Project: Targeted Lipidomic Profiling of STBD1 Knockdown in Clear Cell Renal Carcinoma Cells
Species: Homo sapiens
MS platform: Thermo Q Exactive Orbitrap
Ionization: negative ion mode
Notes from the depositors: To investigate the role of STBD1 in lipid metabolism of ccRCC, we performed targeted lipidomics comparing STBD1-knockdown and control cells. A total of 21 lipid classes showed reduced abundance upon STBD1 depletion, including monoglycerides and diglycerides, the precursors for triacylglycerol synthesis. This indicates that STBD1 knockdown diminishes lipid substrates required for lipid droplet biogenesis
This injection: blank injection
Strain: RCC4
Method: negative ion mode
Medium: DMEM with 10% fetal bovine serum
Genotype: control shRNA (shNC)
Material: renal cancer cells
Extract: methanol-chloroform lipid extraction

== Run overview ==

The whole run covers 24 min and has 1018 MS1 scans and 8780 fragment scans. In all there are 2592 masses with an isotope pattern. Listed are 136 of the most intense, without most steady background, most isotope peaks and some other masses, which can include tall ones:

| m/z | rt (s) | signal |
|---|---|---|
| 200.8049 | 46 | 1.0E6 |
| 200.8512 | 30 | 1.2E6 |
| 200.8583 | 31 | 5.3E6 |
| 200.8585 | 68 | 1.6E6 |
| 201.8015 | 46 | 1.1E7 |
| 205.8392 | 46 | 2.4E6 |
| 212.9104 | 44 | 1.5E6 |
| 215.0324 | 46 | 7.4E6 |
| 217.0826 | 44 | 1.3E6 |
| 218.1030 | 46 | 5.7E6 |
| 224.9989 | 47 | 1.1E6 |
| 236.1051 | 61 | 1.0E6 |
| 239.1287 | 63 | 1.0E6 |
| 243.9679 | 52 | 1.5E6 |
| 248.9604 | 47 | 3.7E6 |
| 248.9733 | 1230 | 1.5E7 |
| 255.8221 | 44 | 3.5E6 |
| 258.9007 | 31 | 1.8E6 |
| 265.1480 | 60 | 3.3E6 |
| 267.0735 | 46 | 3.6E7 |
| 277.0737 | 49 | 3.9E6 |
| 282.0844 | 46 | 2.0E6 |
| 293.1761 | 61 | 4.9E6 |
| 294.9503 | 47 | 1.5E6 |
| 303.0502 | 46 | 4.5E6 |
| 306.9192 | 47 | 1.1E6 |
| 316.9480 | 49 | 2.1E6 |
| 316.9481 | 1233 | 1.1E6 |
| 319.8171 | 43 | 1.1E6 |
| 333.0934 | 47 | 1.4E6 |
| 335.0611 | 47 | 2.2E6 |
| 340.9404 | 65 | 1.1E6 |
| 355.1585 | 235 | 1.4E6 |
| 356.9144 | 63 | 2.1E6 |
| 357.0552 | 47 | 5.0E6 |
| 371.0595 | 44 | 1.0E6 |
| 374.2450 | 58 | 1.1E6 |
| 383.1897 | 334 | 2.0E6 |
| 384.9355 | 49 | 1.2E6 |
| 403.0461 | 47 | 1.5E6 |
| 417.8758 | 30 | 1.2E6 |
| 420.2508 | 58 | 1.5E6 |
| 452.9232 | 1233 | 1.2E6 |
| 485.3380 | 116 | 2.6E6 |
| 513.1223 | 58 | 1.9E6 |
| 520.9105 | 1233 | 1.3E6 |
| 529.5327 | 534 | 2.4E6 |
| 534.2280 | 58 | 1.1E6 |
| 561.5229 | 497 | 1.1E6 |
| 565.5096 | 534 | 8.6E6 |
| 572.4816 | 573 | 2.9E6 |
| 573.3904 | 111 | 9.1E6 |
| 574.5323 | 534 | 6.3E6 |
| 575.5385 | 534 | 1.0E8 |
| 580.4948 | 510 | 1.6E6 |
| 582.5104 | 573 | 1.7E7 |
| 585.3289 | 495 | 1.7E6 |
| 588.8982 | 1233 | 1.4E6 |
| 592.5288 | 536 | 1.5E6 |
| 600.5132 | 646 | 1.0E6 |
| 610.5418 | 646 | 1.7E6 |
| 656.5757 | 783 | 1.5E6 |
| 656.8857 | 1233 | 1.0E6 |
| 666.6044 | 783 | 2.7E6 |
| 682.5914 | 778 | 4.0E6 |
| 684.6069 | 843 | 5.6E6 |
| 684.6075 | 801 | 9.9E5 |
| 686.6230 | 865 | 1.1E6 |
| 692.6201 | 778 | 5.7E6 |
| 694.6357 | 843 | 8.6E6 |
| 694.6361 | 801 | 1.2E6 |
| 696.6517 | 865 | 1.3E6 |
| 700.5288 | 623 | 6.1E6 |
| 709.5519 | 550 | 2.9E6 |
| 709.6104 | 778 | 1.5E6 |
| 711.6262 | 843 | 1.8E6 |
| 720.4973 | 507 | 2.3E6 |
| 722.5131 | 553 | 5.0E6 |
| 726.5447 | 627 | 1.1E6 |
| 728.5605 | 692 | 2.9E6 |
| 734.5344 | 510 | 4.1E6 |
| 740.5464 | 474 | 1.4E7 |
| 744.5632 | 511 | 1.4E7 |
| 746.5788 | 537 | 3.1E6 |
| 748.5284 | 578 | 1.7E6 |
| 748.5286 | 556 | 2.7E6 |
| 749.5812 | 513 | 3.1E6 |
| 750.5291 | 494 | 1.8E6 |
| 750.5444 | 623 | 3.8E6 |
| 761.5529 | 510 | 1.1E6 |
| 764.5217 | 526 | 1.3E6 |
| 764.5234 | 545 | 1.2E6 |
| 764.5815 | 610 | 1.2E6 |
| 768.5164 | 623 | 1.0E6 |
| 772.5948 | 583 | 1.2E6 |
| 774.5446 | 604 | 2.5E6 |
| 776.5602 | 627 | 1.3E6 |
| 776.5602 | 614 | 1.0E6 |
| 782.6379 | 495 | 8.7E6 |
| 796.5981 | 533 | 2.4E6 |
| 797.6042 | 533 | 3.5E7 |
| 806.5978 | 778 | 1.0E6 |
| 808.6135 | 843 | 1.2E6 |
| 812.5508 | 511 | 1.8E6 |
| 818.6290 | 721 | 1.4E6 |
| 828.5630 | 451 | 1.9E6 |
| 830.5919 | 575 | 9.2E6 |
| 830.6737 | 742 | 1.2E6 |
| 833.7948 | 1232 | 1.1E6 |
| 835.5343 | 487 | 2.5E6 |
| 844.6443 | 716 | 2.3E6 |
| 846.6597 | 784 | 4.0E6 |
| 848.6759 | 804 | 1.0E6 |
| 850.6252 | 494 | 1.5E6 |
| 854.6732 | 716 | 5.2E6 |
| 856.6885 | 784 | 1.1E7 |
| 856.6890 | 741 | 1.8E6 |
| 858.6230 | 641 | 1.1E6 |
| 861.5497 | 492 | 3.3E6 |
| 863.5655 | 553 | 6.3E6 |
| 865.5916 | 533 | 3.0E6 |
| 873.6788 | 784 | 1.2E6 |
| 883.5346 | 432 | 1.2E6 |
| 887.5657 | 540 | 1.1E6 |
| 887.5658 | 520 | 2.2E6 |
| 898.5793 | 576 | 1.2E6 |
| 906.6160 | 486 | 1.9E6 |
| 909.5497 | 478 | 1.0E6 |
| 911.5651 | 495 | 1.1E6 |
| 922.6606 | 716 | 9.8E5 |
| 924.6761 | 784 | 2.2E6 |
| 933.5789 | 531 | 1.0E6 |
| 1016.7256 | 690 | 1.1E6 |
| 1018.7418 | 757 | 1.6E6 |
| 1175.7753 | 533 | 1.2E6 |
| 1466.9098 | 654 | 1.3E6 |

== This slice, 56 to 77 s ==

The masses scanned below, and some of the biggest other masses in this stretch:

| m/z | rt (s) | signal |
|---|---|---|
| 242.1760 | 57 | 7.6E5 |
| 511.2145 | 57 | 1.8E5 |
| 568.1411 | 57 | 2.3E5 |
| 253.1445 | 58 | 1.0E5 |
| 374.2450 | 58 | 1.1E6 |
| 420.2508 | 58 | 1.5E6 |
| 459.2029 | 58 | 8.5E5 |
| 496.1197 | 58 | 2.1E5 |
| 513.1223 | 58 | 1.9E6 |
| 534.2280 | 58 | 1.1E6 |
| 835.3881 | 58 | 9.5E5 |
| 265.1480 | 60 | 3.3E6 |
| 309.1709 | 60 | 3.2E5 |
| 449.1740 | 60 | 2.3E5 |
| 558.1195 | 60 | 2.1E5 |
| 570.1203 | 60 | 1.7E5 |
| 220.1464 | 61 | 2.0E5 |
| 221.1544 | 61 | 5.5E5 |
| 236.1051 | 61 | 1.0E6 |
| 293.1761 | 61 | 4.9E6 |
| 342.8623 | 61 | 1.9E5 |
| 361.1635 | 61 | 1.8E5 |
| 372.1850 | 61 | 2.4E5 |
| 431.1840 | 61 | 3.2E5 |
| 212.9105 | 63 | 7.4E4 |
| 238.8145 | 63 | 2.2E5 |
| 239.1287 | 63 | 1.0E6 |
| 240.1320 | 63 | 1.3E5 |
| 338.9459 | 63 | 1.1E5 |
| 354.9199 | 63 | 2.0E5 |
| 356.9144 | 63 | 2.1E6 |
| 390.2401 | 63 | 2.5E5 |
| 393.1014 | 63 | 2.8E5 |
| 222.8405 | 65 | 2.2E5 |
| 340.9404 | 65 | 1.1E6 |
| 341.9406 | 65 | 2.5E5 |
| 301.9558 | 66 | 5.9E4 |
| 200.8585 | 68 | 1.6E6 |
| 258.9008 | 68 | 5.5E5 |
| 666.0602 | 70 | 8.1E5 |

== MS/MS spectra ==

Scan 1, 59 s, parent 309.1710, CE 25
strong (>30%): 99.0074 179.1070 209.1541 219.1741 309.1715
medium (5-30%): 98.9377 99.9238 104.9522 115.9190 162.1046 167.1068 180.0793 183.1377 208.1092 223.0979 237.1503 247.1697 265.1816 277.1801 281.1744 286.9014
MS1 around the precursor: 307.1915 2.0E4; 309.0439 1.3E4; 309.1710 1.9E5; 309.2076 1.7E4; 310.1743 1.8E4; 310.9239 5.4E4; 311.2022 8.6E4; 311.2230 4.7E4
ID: Ion formula C17H25O5-; adduct and structure open. Estimated probability 0.91.
Peak formulas, by exact mass: 162.1046 C11H14O-•; 167.1068 C10H15O2-; 179.1070 C11H15O2-; 209.1541 C13H21O2-; 223.0979 C12H15O4-; 237.1503 C14H21O3-; 247.1697 C16H23O2-; 265.1816 C16H25O3-; 309.1715 C17H25O5- precursor

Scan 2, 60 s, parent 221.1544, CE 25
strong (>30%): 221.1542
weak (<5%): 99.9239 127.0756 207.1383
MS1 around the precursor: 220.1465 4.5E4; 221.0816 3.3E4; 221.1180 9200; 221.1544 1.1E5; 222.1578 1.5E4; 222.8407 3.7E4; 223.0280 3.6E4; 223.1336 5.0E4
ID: Ion formula C14H21O2-; adduct and structure open. May be an in-source fragment. Estimated probability 0.98.
Peak formulas, by exact mass: 127.0756 C7H11O2-; 207.1383 C13H19O2-; 221.1542 C14H21O2- precursor

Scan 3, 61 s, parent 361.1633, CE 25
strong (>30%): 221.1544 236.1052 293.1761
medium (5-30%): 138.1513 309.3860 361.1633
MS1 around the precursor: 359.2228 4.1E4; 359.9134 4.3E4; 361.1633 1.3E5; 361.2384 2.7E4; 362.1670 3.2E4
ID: C18H26NaO6-; most likely C17H26O4 as [M-H+HCOONa]-. No structure assigned. Another ion of the same compound would help confirm this. Estimated probability 0.92.
Peak formulas, by exact mass: 221.1544 C14H21O2-; 236.1052 C13H16O4-•; 293.1761 C17H25O4-; 361.1633 C18H26NaO6- precursor

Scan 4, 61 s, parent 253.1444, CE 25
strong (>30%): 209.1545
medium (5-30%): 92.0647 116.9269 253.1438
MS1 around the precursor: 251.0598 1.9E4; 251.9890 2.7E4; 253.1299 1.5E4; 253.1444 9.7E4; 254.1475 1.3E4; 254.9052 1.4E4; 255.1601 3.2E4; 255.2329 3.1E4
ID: C14H21O4-; most likely C14H22O4 as [M-H]-. No structure assigned. Estimated probability 0.83.
Structure candidates for C14H22O4 [M-H]-, most likely first: 0.32 C=C1C(=O)OC(CCCCCCCC)C1C(=O)O; 0.68 not listed
Peak formulas, by exact mass: 209.1545 C13H21O2-; 253.1438 C14H21O4- precursor

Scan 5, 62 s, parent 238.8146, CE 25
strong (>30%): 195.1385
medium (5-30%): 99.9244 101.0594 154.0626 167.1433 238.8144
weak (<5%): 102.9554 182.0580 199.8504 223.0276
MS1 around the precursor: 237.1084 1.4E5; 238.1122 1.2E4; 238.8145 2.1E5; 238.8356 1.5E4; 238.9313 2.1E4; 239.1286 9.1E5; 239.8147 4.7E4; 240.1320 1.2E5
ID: Reads as inorganic or metal-containing ion. A better scan would help confirm this. Estimated probability 0.78. The spectrum may be mixed.

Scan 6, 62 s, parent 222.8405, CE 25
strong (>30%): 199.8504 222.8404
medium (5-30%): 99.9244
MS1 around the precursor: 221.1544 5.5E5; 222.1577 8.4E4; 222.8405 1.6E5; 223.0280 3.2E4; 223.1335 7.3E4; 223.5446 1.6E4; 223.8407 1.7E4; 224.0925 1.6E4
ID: Reads as inorganic or metal-containing ion. A better scan would help confirm this. Estimated probability 0.74.

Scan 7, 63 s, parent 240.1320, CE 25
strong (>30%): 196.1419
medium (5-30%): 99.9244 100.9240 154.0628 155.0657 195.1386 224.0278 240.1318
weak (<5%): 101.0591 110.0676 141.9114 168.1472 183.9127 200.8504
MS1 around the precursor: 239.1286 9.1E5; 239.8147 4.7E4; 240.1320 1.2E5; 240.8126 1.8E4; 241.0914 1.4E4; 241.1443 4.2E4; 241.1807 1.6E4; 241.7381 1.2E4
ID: Ion formula probably C13H19O4-. What was isolated is the M+1 isotope of that ion.

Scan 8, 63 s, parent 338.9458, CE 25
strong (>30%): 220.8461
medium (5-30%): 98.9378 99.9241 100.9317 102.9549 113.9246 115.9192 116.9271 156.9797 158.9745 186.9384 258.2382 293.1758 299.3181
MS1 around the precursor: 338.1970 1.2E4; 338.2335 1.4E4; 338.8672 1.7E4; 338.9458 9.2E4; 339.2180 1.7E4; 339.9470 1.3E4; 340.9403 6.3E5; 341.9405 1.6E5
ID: Reads as inorganic or metal-containing ion. Estimated probability 0.80.

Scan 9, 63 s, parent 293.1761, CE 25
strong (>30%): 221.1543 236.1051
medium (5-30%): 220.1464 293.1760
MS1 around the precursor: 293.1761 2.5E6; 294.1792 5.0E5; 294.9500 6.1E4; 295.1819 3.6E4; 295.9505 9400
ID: Ion formula C17H25O4-; adduct and structure open. Estimated probability 1.00.
Peak formulas, by exact mass: 220.1464 C14H20O2-•; 221.1543 C14H21O2-; 236.1051 C13H16O4-•; 293.1760 C17H25O4- precursor

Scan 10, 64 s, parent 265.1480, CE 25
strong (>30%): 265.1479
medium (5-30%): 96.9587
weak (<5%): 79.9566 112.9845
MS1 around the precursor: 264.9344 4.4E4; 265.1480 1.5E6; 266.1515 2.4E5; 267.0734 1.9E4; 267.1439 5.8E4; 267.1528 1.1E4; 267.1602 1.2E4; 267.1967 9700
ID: Ion formula C12H25O4S-; adduct and structure open. A better scan would help confirm this.

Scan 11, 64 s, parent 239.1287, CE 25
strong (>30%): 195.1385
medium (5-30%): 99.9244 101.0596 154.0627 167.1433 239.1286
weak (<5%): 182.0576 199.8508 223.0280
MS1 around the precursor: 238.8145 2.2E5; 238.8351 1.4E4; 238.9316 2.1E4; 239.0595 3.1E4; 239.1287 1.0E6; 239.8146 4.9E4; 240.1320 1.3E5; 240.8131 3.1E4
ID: C13H19O4-; most likely C13H20O4 as [M-H]-. No structure assigned. Estimated probability 0.96.
Structure candidates for C13H20O4 [M-H]-, most likely first: 0.07 CC(C)CC(=O)C1=C(O)C(CC(C)C)OC1=O; 0.07 CC(C)(C)C(=O)C1(O)OC(=O)C=C1C(C)(C)C (in silico); 0.86 not listed
Peak formulas, by exact mass: 154.0627 C8H10O3-•; 167.1433 C11H19O-; 195.1385 C12H19O2-; 239.1286 C13H19O4- precursor

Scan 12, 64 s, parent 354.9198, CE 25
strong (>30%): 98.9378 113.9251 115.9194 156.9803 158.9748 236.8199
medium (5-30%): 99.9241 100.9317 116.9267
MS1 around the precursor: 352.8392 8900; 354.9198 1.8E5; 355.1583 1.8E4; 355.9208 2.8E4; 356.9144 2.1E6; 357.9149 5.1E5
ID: Reads as inorganic or metal-containing ion. Estimated probability 0.80.

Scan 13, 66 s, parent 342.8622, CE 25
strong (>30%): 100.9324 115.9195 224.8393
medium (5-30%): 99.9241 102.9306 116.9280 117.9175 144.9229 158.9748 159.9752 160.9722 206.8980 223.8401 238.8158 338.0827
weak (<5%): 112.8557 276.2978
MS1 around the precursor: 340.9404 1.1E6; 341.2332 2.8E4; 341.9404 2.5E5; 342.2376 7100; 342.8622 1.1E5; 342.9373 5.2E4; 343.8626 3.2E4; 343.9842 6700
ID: Reads as inorganic or metal-containing ion. Estimated probability 0.80.

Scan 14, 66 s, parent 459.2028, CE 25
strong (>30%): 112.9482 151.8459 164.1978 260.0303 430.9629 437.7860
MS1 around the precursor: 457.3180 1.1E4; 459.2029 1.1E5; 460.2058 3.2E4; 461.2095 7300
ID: Ion formula probably C25H31O8-. Some main peaks are unassigned, so the spectrum may be mixed.

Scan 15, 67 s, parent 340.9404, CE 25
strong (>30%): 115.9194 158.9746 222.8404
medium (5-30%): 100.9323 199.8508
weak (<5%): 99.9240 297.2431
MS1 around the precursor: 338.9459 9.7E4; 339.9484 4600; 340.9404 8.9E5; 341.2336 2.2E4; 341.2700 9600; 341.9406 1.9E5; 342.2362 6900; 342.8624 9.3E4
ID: Reads as inorganic or metal-containing ion. Estimated probability 0.80.

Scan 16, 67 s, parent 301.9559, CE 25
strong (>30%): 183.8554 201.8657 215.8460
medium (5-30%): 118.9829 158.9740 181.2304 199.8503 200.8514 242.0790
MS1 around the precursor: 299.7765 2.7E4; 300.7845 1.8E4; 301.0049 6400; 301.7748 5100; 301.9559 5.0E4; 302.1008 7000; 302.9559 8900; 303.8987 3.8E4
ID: Reads as inorganic or metal-containing ion. Estimated probability 0.80.

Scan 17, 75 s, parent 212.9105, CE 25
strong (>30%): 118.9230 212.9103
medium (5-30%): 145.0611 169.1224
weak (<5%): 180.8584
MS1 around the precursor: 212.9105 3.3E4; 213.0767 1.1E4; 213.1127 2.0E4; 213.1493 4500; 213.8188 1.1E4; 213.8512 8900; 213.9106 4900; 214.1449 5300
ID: Reads as inorganic or metal-containing ion. A better scan would help confirm this. Estimated probability 0.78. The spectrum may be mixed.

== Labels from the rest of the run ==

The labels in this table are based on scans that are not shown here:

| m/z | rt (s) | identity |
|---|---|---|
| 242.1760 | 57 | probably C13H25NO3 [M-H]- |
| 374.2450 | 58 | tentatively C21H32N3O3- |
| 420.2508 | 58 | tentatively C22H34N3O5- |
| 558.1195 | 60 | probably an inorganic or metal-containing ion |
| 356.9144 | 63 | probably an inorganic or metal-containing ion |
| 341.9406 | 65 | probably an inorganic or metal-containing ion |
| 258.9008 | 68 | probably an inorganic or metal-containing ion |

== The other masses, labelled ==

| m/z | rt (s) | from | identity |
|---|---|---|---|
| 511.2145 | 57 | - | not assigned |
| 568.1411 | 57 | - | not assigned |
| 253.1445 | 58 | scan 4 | probably C14H22O4 [M-H]- |
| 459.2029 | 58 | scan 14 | tentatively C25H31O8- (the spectrum may be mixed) |
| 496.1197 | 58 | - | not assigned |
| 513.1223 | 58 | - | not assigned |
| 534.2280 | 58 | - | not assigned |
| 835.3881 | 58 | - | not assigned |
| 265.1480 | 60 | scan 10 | probably C12H25O4S- |
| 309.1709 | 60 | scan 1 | C17H25O5- |
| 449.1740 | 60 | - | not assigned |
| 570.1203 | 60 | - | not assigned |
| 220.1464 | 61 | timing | probably an in-source fragment of the molecule that gives 293.1761 (C17H25O4-) |
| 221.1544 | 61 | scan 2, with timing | C14H21O2-, probably an in-source fragment of the molecule that gives 293.1761 (C17H25O4-) |
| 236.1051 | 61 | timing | probably an in-source fragment of the molecule that gives 293.1761 (C17H25O4-) |
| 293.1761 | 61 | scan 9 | C17H25O4- |
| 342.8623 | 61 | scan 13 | probably an inorganic or metal-containing ion |
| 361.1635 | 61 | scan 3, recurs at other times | probably C17H26O4 [M-H+HCOONa]- (perhaps background, or a peak's tail) |
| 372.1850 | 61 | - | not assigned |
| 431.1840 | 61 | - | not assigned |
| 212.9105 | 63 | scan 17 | probably an inorganic or metal-containing ion |
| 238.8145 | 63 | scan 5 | probably an inorganic or metal-containing ion |
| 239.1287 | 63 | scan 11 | probably C13H20O4 [M-H]- |
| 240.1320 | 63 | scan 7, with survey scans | probably an isotope peak of 239.1287 |
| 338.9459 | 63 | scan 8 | probably an inorganic or metal-containing ion |
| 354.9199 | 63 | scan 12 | probably an inorganic or metal-containing ion |
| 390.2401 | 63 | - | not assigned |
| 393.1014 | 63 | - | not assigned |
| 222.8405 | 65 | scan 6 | probably an inorganic or metal-containing ion |
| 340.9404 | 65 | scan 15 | probably an inorganic or metal-containing ion |
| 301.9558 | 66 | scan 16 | probably an inorganic or metal-containing ion |
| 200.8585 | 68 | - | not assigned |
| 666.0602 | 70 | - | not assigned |